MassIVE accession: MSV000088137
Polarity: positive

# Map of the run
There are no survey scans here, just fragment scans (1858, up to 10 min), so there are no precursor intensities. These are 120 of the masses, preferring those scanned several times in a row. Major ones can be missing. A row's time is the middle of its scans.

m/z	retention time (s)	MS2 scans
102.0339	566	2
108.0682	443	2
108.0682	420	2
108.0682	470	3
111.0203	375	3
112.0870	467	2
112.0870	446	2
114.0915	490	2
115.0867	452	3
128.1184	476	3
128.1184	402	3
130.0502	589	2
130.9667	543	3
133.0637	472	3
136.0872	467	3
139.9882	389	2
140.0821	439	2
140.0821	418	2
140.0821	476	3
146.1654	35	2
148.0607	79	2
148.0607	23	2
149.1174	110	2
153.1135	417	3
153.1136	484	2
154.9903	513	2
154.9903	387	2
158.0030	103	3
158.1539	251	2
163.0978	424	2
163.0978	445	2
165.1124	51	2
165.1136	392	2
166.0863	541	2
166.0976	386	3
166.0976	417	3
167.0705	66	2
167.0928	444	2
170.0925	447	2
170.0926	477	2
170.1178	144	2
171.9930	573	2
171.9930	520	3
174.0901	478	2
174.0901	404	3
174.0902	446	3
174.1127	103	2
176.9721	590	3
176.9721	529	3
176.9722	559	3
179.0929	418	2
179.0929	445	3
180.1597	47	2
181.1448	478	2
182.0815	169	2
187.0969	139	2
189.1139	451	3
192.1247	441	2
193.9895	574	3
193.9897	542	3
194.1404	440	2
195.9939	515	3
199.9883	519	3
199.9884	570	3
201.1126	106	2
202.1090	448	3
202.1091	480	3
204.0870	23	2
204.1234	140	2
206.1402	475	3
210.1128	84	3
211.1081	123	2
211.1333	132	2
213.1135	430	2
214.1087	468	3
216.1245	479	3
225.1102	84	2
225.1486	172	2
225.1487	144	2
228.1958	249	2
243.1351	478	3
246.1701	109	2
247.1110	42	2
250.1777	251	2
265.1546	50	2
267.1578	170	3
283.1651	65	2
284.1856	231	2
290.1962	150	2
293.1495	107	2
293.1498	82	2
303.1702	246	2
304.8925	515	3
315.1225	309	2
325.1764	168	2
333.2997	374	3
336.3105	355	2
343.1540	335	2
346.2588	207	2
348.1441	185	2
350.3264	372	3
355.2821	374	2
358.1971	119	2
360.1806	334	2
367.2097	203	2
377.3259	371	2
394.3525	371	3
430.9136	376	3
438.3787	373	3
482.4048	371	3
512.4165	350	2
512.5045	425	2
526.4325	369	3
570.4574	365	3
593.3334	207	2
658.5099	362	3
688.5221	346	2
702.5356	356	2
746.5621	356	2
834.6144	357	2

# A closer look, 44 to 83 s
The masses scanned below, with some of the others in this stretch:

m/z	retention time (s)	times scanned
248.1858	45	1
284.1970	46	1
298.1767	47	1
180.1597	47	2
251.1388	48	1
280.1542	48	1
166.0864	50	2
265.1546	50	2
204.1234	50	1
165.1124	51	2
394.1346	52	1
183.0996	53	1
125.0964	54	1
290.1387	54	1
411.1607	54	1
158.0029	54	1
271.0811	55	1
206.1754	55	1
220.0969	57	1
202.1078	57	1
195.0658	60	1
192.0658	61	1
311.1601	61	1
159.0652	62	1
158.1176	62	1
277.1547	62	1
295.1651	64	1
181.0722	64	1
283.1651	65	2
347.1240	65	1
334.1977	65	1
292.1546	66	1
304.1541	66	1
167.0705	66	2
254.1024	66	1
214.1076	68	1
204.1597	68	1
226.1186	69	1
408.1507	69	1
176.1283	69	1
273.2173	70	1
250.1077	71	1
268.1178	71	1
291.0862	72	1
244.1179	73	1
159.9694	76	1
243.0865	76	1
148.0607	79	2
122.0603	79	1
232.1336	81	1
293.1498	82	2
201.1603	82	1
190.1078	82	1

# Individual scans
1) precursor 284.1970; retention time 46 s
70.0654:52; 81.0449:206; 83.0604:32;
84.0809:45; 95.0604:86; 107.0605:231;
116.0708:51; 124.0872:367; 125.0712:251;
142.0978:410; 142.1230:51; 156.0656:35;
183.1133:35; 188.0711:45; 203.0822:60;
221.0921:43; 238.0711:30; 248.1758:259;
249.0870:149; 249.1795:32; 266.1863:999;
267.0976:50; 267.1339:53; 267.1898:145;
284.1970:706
Likely formula C14H25N3O3 ([M+H]+, ion C14H26N3O3+). (p = 0.96).
Chance of each structure for C14H25N3O3 [M+H]+: CCCCCC(O)CC(=O)NC(CO)Cc1cnc[nH]1 (in silico), p=7%; CCC(O)CCCCC(=O)NC(CO)Cc1cnc[nH]1 (in silico), p=3%; O=C(CCCCCCCO)NC(CO)Cc1cnc[nH]1 (in silico), p=3%; not listed, p=87%
Peak formulas, by exact mass: m/z 70.0654 C4H8N+; m/z 81.0449 C4H5N2+; m/z 84.0809 C5H10N+; m/z 95.0604 C5H7N2+; m/z 107.0605 C6H7N2+; m/z 116.0708 C5H10NO2+; m/z 124.0872 C6H10N3+; m/z 125.0712 C6H9N2O+; m/z 142.0978 C6H12N3O+; m/z 142.1230 C8H16NO+; m/z 248.1758 C14H22N3O+ (2 H2O lost); m/z 266.1863 C14H24N3O2+ (H2O lost); m/z 284.1970 C14H26N3O3+ precursor

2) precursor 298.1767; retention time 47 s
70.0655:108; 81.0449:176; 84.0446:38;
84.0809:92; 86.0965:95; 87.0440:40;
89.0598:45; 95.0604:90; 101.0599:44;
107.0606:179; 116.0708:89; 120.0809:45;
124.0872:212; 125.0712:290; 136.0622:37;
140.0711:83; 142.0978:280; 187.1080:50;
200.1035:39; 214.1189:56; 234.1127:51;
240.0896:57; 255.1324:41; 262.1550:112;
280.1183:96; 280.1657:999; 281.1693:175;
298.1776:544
Likely formula C14H23N3O4 ([M+H]+, ion C14H24N3O4+). (p = 0.91). Class: Fatty Acyls.
Chance of each structure for C14H23N3O4 [M+H]+: O=C(O)CCCCCCC(=O)NC(CO)Cc1cnc[nH]1 (in silico), p=20%; not listed, p=80%
Peak formulas, by exact mass: m/z 70.0655 C4H8N+; m/z 81.0449 C4H5N2+; m/z 84.0809 C5H10N+; m/z 86.0965 C5H12N+; m/z 87.0440 C4H7O2+; m/z 95.0604 C5H7N2+; m/z 101.0599 C5H9O2+; m/z 107.0606 C6H7N2+; m/z 116.0708 C5H10NO2+; m/z 120.0809 C8H10N+; m/z 124.0872 C6H10N3+; m/z 125.0712 C6H9N2O+; m/z 140.0711 C7H10NO2+; m/z 142.0978 C6H12N3O+; m/z 187.1080 C8H15N2O3+; m/z 214.1189 C9H16N3O3+ (C5H8O lost); m/z 234.1127 C13H16NO3+; m/z 262.1550 C14H20N3O2+ (2 H2O lost); m/z 280.1657 C14H22N3O3+ (H2O lost); m/z 298.1776 C14H24N3O4+ precursor

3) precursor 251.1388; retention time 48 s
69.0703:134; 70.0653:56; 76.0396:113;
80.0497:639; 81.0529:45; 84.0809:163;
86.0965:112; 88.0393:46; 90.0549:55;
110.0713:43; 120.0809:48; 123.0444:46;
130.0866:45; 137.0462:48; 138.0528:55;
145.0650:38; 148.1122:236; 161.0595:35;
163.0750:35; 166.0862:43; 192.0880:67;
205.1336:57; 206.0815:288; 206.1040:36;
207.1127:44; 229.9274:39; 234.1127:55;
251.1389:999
Composition C13H19N2O3+; not identified further. (p = 0.93).
Peak formulas, by exact mass: m/z 69.0703 C5H9+; m/z 70.0653 C4H8N+; m/z 76.0396 C2H6NO2+; m/z 80.0497 C5H6N+; m/z 84.0809 C5H10N+; m/z 86.0965 C5H12N+; m/z 88.0393 C3H6NO2+; m/z 90.0549 C3H8NO2+; m/z 120.0809 C8H10N+; m/z 123.0444 C7H7O2+; m/z 130.0866 C6H12NO2+; m/z 145.0650 C10H9O+; m/z 148.1122 C10H14N+; m/z 161.0595 C10H9O2+ (C3H10N2O lost); m/z 163.0750 C10H11O2+ (C3H8N2O lost); m/z 166.0862 C9H12NO2+ (C4H7NO lost); m/z 205.1336 C12H17N2O+ (CH2O2 lost); m/z 206.0815 C11H12NO3+ (C2H7N lost); m/z 207.1127 C11H15N2O2+ (C2H4O lost); m/z 234.1127 C13H16NO3+ (NH3 lost); m/z 251.1389 C13H19N2O3+ precursor

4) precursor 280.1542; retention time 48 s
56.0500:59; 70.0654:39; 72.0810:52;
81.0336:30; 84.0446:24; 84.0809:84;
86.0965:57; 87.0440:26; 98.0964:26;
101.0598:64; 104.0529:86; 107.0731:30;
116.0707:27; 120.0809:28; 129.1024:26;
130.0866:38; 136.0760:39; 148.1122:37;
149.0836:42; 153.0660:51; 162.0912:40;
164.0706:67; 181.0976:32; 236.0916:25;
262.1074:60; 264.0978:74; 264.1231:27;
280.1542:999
Best ion formula, uncertain: C15H22NO4+. This scan alone may not settle the call. (p = 0.80).
Peak formulas, by exact mass: m/z 56.0500 C3H6N+; m/z 70.0654 C4H8N+; m/z 72.0810 C4H10N+; m/z 81.0336 C5H5O+; m/z 84.0446 C4H6NO+; m/z 84.0809 C5H10N+; m/z 86.0965 C5H12N+; m/z 87.0440 C4H7O2+; m/z 98.0964 C6H12N+; m/z 101.0598 C5H9O2+; m/z 107.0731 C7H9N+•; m/z 116.0707 C5H10NO2+; m/z 120.0809 C8H10N+; m/z 130.0866 C6H12NO2+; m/z 136.0760 C8H10NO+; m/z 148.1122 C10H14N+; m/z 149.0836 C9H11NO+•; m/z 162.0912 C10H12NO+; m/z 164.0706 C9H10NO2+; m/z 236.0916 C12H14NO4+ (C3H8 lost); m/z 264.1231 C14H18NO4+ (CH4 lost); m/z 280.1542 C15H22NO4+ precursor

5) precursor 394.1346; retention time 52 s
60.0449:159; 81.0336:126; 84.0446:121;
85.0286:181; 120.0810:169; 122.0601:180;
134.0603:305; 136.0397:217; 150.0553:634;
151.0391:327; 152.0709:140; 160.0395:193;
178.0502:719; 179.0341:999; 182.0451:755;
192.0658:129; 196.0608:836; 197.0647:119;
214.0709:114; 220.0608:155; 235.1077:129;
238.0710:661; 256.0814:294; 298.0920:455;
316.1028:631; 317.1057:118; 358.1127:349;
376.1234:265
Composition C15H24NO11+; not identified further. (p = 0.99).
Peak formulas, by exact mass: m/z 60.0449 C2H6NO+; m/z 81.0336 C5H5O+; m/z 84.0446 C4H6NO+; m/z 85.0286 C4H5O2+; m/z 120.0810 C8H10N+; m/z 122.0601 C7H8NO+; m/z 134.0603 C8H8NO+; m/z 136.0397 C7H6NO2+; m/z 150.0553 C8H8NO2+; m/z 151.0391 C8H7O3+; m/z 152.0709 C8H10NO2+; m/z 160.0395 C9H6NO2+; m/z 178.0502 C9H8NO3+; m/z 179.0341 C9H7O4+; m/z 182.0451 C8H8NO4+; m/z 192.0658 C10H10NO3+; m/z 196.0608 C9H10NO4+; m/z 214.0709 C9H12NO5+; m/z 256.0814 C11H14NO6+; m/z 298.0920 C13H16NO7+; m/z 316.1028 C13H18NO8+ (C2H6O3 lost); m/z 358.1127 C15H20NO9+ (2 H2O lost); m/z 376.1234 C15H22NO10+ (H2O lost)

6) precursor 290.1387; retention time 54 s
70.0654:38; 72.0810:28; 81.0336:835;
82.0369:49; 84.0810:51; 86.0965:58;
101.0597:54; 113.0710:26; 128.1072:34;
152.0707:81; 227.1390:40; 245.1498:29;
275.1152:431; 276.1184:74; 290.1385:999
Best ion formula, uncertain: C16H20NO4+. (p = 0.81).
Peak formulas, by exact mass: m/z 70.0654 C4H8N+; m/z 81.0336 C5H5O+; m/z 84.0810 C5H10N+; m/z 86.0965 C5H12N+; m/z 101.0597 C5H9O2+; m/z 128.1072 C7H14NO+; m/z 152.0707 C8H10NO2+; m/z 275.1152 C15H17NO4+•; m/z 290.1385 C16H20NO4+ precursor

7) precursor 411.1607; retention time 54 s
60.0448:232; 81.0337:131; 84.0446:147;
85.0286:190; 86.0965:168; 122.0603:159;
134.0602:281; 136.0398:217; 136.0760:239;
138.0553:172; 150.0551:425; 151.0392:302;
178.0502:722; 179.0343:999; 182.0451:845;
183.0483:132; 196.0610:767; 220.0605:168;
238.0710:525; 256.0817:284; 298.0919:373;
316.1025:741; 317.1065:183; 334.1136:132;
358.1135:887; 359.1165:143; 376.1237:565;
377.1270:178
Tentatively CC(=O)NC1C(O)CC(O)(C(=O)O)OC1C(OC(C)=O)C(O)COC(C)=O or a related isomer (C15H23NO11, [M+NH4]+). (p = 0.51).
Chance of each structure for C15H23NO11 [M+NH4]+: CC(=O)NC1C(O)CC(O)(C(=O)O)OC1C(OC(C)=O)C(O)COC(C)=O, p=19%; CC(=O)NC1C(O)CC(O)(C(=O)O)OC1C(O)C(COC(C)=O)OC(C)=O, p=7%; CC(=O)NC(C(O)CC(=O)C(=O)O)C(O)C(OC(C)=O)C(O)COC(C)=O, p=6%; not listed, p=68%
Peak formulas, by exact mass: m/z 60.0448 C2H6NO+; m/z 81.0337 C5H5O+; m/z 84.0446 C4H6NO+; m/z 85.0286 C4H5O2+; m/z 86.0965 C5H12N+; m/z 122.0603 C7H8NO+; m/z 134.0602 C8H8NO+; m/z 136.0398 C7H6NO2+; m/z 136.0760 C8H10NO+; m/z 138.0553 C7H8NO2+; m/z 150.0551 C8H8NO2+; m/z 151.0392 C8H7O3+; m/z 178.0502 C9H8NO3+; m/z 179.0343 C9H7O4+; m/z 182.0451 C8H8NO4+; m/z 196.0610 C9H10NO4+; m/z 220.0605 C11H10NO4+; m/z 298.0919 C13H16NO7+; m/z 316.1025 C13H18NO8+; m/z 334.1136 C13H20NO9+ (C2H7NO2 lost); m/z 358.1135 C15H20NO9+ (2 H2O + NH3 lost); m/z 376.1237 C15H22NO10+ (H2O + NH3 lost)

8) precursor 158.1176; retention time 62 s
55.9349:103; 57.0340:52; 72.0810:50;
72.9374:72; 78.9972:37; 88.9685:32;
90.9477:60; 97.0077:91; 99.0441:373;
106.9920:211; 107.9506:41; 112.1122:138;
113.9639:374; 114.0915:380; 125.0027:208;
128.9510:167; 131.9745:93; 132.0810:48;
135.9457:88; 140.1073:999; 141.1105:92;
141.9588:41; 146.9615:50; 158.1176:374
Composition C8H16NO2+; not identified further. (p = 1.00).
Peak formulas, by exact mass: m/z 57.0340 C3H5O+; m/z 72.0810 C4H10N+ (C4H6O2 lost); m/z 99.0441 C5H7O2+ (C3H9N lost); m/z 112.1122 C7H14N+ (CH2O2 lost); m/z 114.0915 C6H12NO+ (C2H4O lost); m/z 140.1073 C8H14NO+ (H2O lost); m/z 158.1176 C8H16NO2+ precursor

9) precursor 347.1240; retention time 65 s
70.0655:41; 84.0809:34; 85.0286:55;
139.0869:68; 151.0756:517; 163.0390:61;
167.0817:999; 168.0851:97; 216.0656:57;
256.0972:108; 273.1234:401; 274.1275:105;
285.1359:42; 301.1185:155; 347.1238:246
Likely formula C17H18N2O6 ([M+H]+, ion C17H19N2O6+). (p = 0.93).
Peak formulas, by exact mass: m/z 70.0655 C4H8N+; m/z 85.0286 C4H5O2+; m/z 139.0869 C7H11N2O+; m/z 151.0756 C9H11O2+; m/z 163.0390 C9H7O3+; m/z 167.0817 C8H11N2O2+; m/z 216.0656 C12H10NO3+; m/z 256.0972 C15H14NO3+ (C2H5NO3 lost); m/z 273.1234 C15H17N2O3+ (C2H2O3 lost); m/z 301.1185 C16H17N2O4+ (CH2O2 lost); m/z 347.1238 C17H19N2O6+ precursor

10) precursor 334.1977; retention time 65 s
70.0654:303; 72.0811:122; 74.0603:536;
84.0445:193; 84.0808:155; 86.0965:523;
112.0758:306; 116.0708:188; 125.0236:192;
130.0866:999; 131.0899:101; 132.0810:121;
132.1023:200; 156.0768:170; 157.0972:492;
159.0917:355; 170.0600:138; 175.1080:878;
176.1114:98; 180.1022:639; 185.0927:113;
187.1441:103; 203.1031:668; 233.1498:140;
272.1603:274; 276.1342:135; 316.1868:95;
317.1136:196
Tentatively Thr-Thr-Leu, CC(C)CC(NC(=O)C(NC(=O)C(N)C(C)O)C(C)O)C(=O)O or a related isomer (C14H27N3O6, [M+H]+). (p = 0.51).
Chance of each structure for C14H27N3O6 [M+H]+: Thr-Thr-Leu, CC(C)CC(NC(=O)C(NC(=O)C(N)C(C)O)C(C)O)C(=O)O, p=15%; Thr-Thr-Ile, CCC(C)C(NC(=O)C(NC(=O)C(N)C(C)O)C(C)O)C(=O)O, p=11%; not listed, p=74%
Peak formulas, by exact mass: m/z 70.0654 C4H8N+; m/z 72.0811 C4H10N+; m/z 74.0603 C3H8NO+; m/z 84.0445 C4H6NO+; m/z 84.0808 C5H10N+; m/z 86.0965 C5H12N+; m/z 112.0758 C6H10NO+; m/z 116.0708 C5H10NO2+; m/z 125.0236 C6H5O3+; m/z 130.0866 C6H12NO2+; m/z 132.0810 C9H10N+; m/z 132.1023 C6H14NO2+; m/z 156.0768 C6H10N3O2+; m/z 157.0972 C7H13N2O2+; m/z 159.0917 C10H11N2+; m/z 170.0600 C11H8NO+; m/z 175.1080 C7H15N2O3+; m/z 180.1022 C10H14NO2+; m/z 185.0927 C8H13N2O3+; m/z 187.1441 C9H19N2O2+; m/z 203.1031 C8H15N2O4+; m/z 233.1498 C10H21N2O4+; m/z 272.1603 C12H22N3O4+ (C2H6O2 lost); m/z 316.1868 C14H26N3O5+ (H2O lost)

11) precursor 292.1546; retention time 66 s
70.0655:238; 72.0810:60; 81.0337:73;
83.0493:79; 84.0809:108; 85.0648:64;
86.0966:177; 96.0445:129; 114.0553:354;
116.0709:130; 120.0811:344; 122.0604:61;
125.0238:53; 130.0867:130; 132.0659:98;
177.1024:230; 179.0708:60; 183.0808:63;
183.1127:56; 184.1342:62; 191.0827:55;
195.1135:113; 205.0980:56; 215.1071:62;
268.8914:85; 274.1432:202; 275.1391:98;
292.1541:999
Best ion formula, uncertain: C16H22NO4+. (p = 0.63).
Peak formulas, by exact mass: m/z 70.0655 C4H8N+; m/z 72.0810 C4H10N+; m/z 81.0337 C5H5O+; m/z 83.0493 C5H7O+; m/z 84.0809 C5H10N+; m/z 85.0648 C5H9O+; m/z 86.0966 C5H12N+; m/z 96.0445 C5H6NO+; m/z 114.0553 C5H8NO2+; m/z 116.0709 C5H10NO2+; m/z 120.0811 C8H10N+; m/z 122.0604 C7H8NO+; m/z 125.0238 C6H5O3+; m/z 130.0867 C6H12NO2+; m/z 132.0659 C5H10NO3+; m/z 179.0708 C10H11O3+; m/z 183.0808 C13H11O+; m/z 184.1342 C10H18NO2+; m/z 215.1071 C14H15O2+ (C2H7NO2 lost); m/z 274.1432 C16H20NO3+ (H2O lost); m/z 292.1541 C16H22NO4+ precursor

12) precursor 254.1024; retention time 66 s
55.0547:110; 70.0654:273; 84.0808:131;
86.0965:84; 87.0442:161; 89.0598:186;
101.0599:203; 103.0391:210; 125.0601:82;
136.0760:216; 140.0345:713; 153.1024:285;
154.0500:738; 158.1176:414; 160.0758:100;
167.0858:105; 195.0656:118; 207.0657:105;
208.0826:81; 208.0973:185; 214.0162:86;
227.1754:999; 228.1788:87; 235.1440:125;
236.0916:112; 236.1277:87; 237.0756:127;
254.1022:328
Likely formula C12H15NO5 ([M+H]+, ion C12H16NO5+). (p = 0.78).
Peak formulas, by exact mass: m/z 55.0547 C4H7+; m/z 70.0654 C4H8N+; m/z 84.0808 C5H10N+; m/z 86.0965 C5H12N+; m/z 87.0442 C4H7O2+; m/z 89.0598 C4H9O2+; m/z 101.0599 C5H9O2+; m/z 103.0391 C4H7O3+; m/z 125.0601 C7H9O2+; m/z 136.0760 C8H10NO+; m/z 140.0345 C6H6NO3+; m/z 154.0500 C7H8NO3+; m/z 160.0758 C10H10NO+ (C2H6O4 lost); m/z 195.0656 C10H11O4+ (C2H5NO lost); m/z 207.0657 C11H11O4+ (CH5NO lost); m/z 208.0973 C11H14NO3+ (CH2O2 lost); m/z 236.0916 C12H14NO4+ (H2O lost); m/z 237.0756 C12H13O5+ (NH3 lost); m/z 254.1022 C12H16NO5+ precursor

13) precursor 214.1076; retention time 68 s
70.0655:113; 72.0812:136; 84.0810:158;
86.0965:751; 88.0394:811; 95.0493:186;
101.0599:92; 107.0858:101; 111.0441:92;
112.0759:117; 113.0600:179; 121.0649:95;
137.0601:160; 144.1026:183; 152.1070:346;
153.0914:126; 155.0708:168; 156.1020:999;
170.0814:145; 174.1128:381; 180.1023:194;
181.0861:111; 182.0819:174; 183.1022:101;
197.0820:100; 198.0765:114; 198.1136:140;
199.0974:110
Composition C10H16NO4+; not identified further. (p = 0.99).
Peak formulas, by exact mass: m/z 70.0655 C4H8N+; m/z 72.0812 C4H10N+; m/z 84.0810 C5H10N+; m/z 86.0965 C5H12N+; m/z 88.0394 C3H6NO2+; m/z 95.0493 C6H7O+; m/z 101.0599 C5H9O2+; m/z 107.0858 C8H11+; m/z 111.0441 C6H7O2+; m/z 112.0759 C6H10NO+; m/z 113.0600 C6H9O2+; m/z 121.0649 C8H9O+ (C2H7NO3 lost); m/z 137.0601 C8H9O2+ (C2H7NO2 lost); m/z 144.1026 C7H14NO2+ (C3H2O2 lost); m/z 152.1070 C9H14NO+ (CH2O3 lost); m/z 153.0914 C9H13O2+ (CH3NO2 lost); m/z 155.0708 C8H11O3+ (C2H5NO lost); m/z 156.1020 C8H14NO2+ (C2H2O2 lost); m/z 170.0814 C8H12NO3+ (C2H4O lost); m/z 182.0819 C9H12NO3+ (CH4O lost); m/z 197.0820 C10H13O4+ (NH3 lost); m/z 198.0765 C9H12NO4+ (CH4 lost)

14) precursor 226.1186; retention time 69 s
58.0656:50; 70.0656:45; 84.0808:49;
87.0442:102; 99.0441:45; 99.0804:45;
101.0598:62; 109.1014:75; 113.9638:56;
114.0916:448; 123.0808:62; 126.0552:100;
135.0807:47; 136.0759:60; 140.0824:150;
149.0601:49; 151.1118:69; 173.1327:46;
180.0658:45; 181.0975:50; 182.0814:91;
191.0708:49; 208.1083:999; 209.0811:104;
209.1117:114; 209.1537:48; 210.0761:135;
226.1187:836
Likely formula C10H15N3O3 ([M+H]+, ion C10H16N3O3+). (p = 0.89).
Peak formulas, by exact mass: m/z 58.0656 C3H8N+; m/z 70.0656 C4H8N+; m/z 84.0808 C5H10N+; m/z 87.0442 C4H7O2+; m/z 99.0441 C5H7O2+; m/z 99.0804 C6H11O+; m/z 101.0598 C5H9O2+; m/z 109.1014 C8H13+; m/z 114.0916 C6H12NO+; m/z 123.0808 C8H11O+; m/z 126.0552 C6H8NO2+; m/z 135.0807 C9H11O+ (CH5N3O2 lost); m/z 136.0759 C8H10NO+ (C2H6N2O2 lost); m/z 140.0824 C6H10N3O+ (C4H6O2 lost); m/z 149.0601 C9H9O2+ (CH7N3O lost); m/z 180.0658 C9H10NO3+ (CH6N2 lost); m/z 181.0975 C9H13N2O2+ (CH3NO lost); m/z 182.0814 C9H12NO3+ (CH4N2 lost); m/z 208.1083 C10H14N3O2+ (H2O lost); m/z 226.1187 C10H16N3O3+ precursor

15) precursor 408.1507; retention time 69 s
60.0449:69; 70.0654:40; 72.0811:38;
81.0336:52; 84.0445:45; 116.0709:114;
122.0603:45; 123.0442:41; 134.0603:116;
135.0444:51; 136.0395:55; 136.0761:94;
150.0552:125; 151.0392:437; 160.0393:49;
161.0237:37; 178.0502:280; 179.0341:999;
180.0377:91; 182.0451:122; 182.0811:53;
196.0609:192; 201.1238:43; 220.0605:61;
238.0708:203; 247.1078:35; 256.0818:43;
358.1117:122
Likely formula C16H25NO11 ([M+H]+, ion C16H26NO11+). (p = 0.89). Class: Organooxygen compounds.
Chance of each structure for C16H25NO11 [M+H]+: COC1(C(=O)O)CC(O)C(NC(C)=O)C(C(OC(C)=O)C(O)COC(C)=O)O1 (in silico), p=7%; COC1(C(=O)O)CC(OC(C)=O)C(NC(C)=O)C(C(O)C(O)COC(C)=O)O1, p=3%; not listed, p=90%
Peak formulas, by exact mass: m/z 60.0449 C2H6NO+; m/z 81.0336 C5H5O+; m/z 84.0445 C4H6NO+; m/z 116.0709 C5H10NO2+; m/z 122.0603 C7H8NO+; m/z 123.0442 C7H7O2+; m/z 134.0603 C8H8NO+; m/z 135.0444 C8H7O2+; m/z 136.0395 C7H6NO2+; m/z 136.0761 C8H10NO+; m/z 150.0552 C8H8NO2+; m/z 151.0392 C8H7O3+; m/z 160.0393 C9H6NO2+; m/z 178.0502 C9H8NO3+; m/z 179.0341 C9H7O4+; m/z 182.0451 C8H8NO4+; m/z 182.0811 C9H12NO3+; m/z 196.0609 C9H10NO4+; m/z 220.0605 C11H10NO4+; m/z 256.0818 C11H14NO6+

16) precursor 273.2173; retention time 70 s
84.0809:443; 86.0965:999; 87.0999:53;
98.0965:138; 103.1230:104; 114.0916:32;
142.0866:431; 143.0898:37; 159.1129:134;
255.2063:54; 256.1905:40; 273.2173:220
Likely formula C14H28N2O3 ([M+H]+, ion C14H29N2O3+). (p = 0.89).
Peak formulas, by exact mass: m/z 84.0809 C5H10N+; m/z 86.0965 C5H12N+; m/z 98.0965 C6H12N+; m/z 103.1230 C5H15N2+; m/z 142.0866 C7H12NO2+; m/z 159.1129 C7H15N2O2+; m/z 255.2063 C14H27N2O2+ (H2O lost); m/z 273.2173 C14H29N2O3+ precursor

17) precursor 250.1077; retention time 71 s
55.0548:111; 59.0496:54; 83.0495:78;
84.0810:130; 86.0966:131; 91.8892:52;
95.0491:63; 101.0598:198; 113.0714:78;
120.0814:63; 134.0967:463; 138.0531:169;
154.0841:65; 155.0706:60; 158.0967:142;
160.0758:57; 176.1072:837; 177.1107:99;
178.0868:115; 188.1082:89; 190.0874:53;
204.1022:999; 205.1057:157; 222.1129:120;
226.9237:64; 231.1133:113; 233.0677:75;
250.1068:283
Composition C13H16NO4+; not identified further. (p = 1.00).
Peak formulas, by exact mass: m/z 55.0548 C4H7+; m/z 59.0496 C3H7O+; m/z 83.0495 C5H7O+; m/z 84.0810 C5H10N+; m/z 86.0966 C5H12N+; m/z 95.0491 C6H7O+; m/z 101.0598 C5H9O2+; m/z 120.0814 C8H10N+; m/z 134.0967 C9H12N+; m/z 155.0706 C8H11O3+ (C5H5NO lost); m/z 158.0967 C11H12N+ (C2H4O4 lost); m/z 160.0758 C10H10NO+ (C3H6O3 lost); m/z 176.1072 C11H14NO+ (C2H2O3 lost); m/z 178.0868 C10H12NO2+ (C3H4O2 lost); m/z 190.0874 C11H12NO2+ (C2H4O2 lost); m/z 204.1022 C12H14NO2+ (CH2O2 lost); m/z 222.1129 C12H16NO3+ (CO lost); m/z 250.1068 C13H16NO4+ precursor

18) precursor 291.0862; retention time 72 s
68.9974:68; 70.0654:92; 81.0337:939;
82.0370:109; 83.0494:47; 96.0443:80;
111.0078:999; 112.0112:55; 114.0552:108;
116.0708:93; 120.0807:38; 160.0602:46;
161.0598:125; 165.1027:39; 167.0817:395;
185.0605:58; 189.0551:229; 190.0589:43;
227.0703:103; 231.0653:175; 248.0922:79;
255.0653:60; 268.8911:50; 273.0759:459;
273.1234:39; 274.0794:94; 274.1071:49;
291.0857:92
Composition C15H15O6+; not identified further. (p = 0.97).
Peak formulas, by exact mass: m/z 68.9974 C3HO2+; m/z 81.0337 C5H5O+; m/z 83.0494 C5H7O+; m/z 111.0078 C5H3O3+; m/z 161.0598 C10H9O2+; m/z 185.0605 C12H9O2+; m/z 189.0551 C11H9O3+; m/z 227.0703 C14H11O3+ (CH2O2 + H2O lost); m/z 231.0653 C13H11O4+ (C2H4O2 lost); m/z 255.0653 C15H11O4+ (2 H2O lost); m/z 273.0759 C15H13O5+ (H2O lost); m/z 291.0857 C15H15O6+ precursor

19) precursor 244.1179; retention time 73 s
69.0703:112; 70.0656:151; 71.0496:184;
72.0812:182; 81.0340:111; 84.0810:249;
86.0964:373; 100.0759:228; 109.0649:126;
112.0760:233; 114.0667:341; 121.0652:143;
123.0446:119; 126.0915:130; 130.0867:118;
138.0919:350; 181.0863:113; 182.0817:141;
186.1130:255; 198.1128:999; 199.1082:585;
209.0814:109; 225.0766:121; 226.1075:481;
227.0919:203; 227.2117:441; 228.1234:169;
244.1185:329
Likely formula C11H17NO5 ([M+H]+, ion C11H18NO5+). (p = 0.92).
Chance of each structure for C11H17NO5 [M+H]+: CC(C)C(NC(=O)CC=CCC(=O)O)C(=O)O (in silico), p=19%; not listed, p=81%
Peak formulas, by exact mass: m/z 69.0703 C5H9+; m/z 70.0656 C4H8N+; m/z 71.0496 C4H7O+; m/z 72.0812 C4H10N+; m/z 81.0340 C5H5O+; m/z 84.0810 C5H10N+; m/z 86.0964 C5H12N+; m/z 100.0759 C5H10NO+; m/z 109.0649 C7H9O+; m/z 112.0760 C6H10NO+; m/z 121.0652 C8H9O+; m/z 123.0446 C7H7O2+; m/z 126.0915 C7H12NO+; m/z 130.0867 C6H12NO2+; m/z 138.0919 C8H12NO+; m/z 181.0863 C10H13O3+ (CH5NO2 lost); m/z 182.0817 C9H12NO3+ (C2H6O2 lost); m/z 186.1130 C9H16NO3+ (C2H2O2 lost); m/z 198.1128 C10H16NO3+ (CH2O2 lost); m/z 209.0814 C11H13O4+ (H2O + NH3 lost); m/z 226.1075 C11H16NO4+ (H2O lost); m/z 227.0919 C11H15O5+ (NH3 lost); m/z 244.1185 C11H18NO5+ precursor

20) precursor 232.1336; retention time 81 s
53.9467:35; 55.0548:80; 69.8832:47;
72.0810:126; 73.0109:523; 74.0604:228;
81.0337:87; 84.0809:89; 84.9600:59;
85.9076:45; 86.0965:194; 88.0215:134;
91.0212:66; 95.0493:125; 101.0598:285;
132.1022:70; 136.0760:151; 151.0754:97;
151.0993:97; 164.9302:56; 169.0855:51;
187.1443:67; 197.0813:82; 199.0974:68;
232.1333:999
Best ion formula, uncertain: C14H18NO2+. (p = 0.59).
Peak formulas, by exact mass: m/z 55.0548 C4H7+; m/z 72.0810 C4H10N+; m/z 74.0604 C3H8NO+; m/z 81.0337 C5H5O+; m/z 84.0809 C5H10N+; m/z 86.0965 C5H12N+; m/z 95.0493 C6H7O+; m/z 101.0598 C5H9O2+; m/z 132.1022 C6H14NO2+; m/z 136.0760 C8H10NO+ (C6H8O lost); m/z 151.0754 C9H11O2+ (C5H7N lost); m/z 151.0993 C9H13NO+•; m/z 232.1333 C14H18NO2+ precursor

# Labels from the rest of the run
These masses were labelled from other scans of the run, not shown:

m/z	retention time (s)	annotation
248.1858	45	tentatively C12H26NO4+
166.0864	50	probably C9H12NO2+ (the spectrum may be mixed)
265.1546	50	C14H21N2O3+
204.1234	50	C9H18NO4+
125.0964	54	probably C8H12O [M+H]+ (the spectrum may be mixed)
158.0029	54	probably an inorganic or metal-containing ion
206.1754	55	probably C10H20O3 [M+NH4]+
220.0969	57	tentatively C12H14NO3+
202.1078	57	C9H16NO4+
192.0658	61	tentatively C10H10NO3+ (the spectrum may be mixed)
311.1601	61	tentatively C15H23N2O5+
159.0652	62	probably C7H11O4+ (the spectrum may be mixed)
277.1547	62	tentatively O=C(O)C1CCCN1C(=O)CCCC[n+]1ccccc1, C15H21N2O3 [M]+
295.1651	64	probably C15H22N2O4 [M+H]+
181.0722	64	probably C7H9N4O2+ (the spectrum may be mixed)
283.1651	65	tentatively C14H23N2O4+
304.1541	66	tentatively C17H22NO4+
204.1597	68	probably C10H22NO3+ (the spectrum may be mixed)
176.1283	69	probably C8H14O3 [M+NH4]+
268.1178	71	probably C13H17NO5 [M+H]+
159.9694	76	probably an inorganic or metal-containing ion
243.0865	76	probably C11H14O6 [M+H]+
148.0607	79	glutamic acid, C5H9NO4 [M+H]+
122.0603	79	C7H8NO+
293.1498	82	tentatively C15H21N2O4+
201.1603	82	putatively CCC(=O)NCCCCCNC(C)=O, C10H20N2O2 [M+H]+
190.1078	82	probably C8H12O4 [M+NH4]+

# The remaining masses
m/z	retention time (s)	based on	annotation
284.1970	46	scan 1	probably C14H25N3O3 [M+H]+
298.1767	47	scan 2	probably C14H23N3O4 [M+H]+
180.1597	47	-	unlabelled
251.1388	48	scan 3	C13H19N2O3+
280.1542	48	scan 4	tentatively C15H22NO4+
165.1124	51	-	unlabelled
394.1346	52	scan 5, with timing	probably [M+H]+ of the molecule that gives 411.1607 (C15H23NO11)
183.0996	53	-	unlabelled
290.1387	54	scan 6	tentatively C16H20NO4+
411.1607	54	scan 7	tentatively CC(=O)NC1C(O)CC(O)(C(=O)O)OC1C(OC(C)=O)C(O)COC(C)=O or an isomer, C15H23NO11 [M+NH4]+
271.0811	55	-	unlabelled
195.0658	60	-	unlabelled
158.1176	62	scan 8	C8H16NO2+
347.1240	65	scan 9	probably C17H18N2O6 [M+H]+
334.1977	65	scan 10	tentatively Thr-Thr-Leu or an isomer, C14H27N3O6 [M+H]+
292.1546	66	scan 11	tentatively C16H22NO4+
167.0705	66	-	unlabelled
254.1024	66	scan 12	probably C12H15NO5 [M+H]+
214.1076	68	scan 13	C10H16NO4+
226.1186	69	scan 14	probably C10H15N3O3 [M+H]+
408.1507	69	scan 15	probably C16H25NO11 [M+H]+
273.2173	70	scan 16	probably C14H28N2O3 [M+H]+
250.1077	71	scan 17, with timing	probably [M+H-H2O]+ of the molecule that gives 268.1178 (C13H17NO5)
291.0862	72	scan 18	C15H15O6+
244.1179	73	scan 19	probably C11H17NO5 [M+H]+
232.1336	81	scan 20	tentatively C14H18NO2+

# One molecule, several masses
- At 54 s, 2 masses probably come from one molecule, tentatively CC(=O)NC1C(O)CC(O)(C(=O)O)OC1C(OC(C)=O)C(O)COC(C)=O or an isomer (C15H23NO11): 411.1607 [M+NH4]+ and 394.1346 [M+H]+.
- At 71 s, 2 masses probably come from one molecule, C13H17NO5: 268.1178 [M+H]+ and 250.1077 [M+H-H2O]+.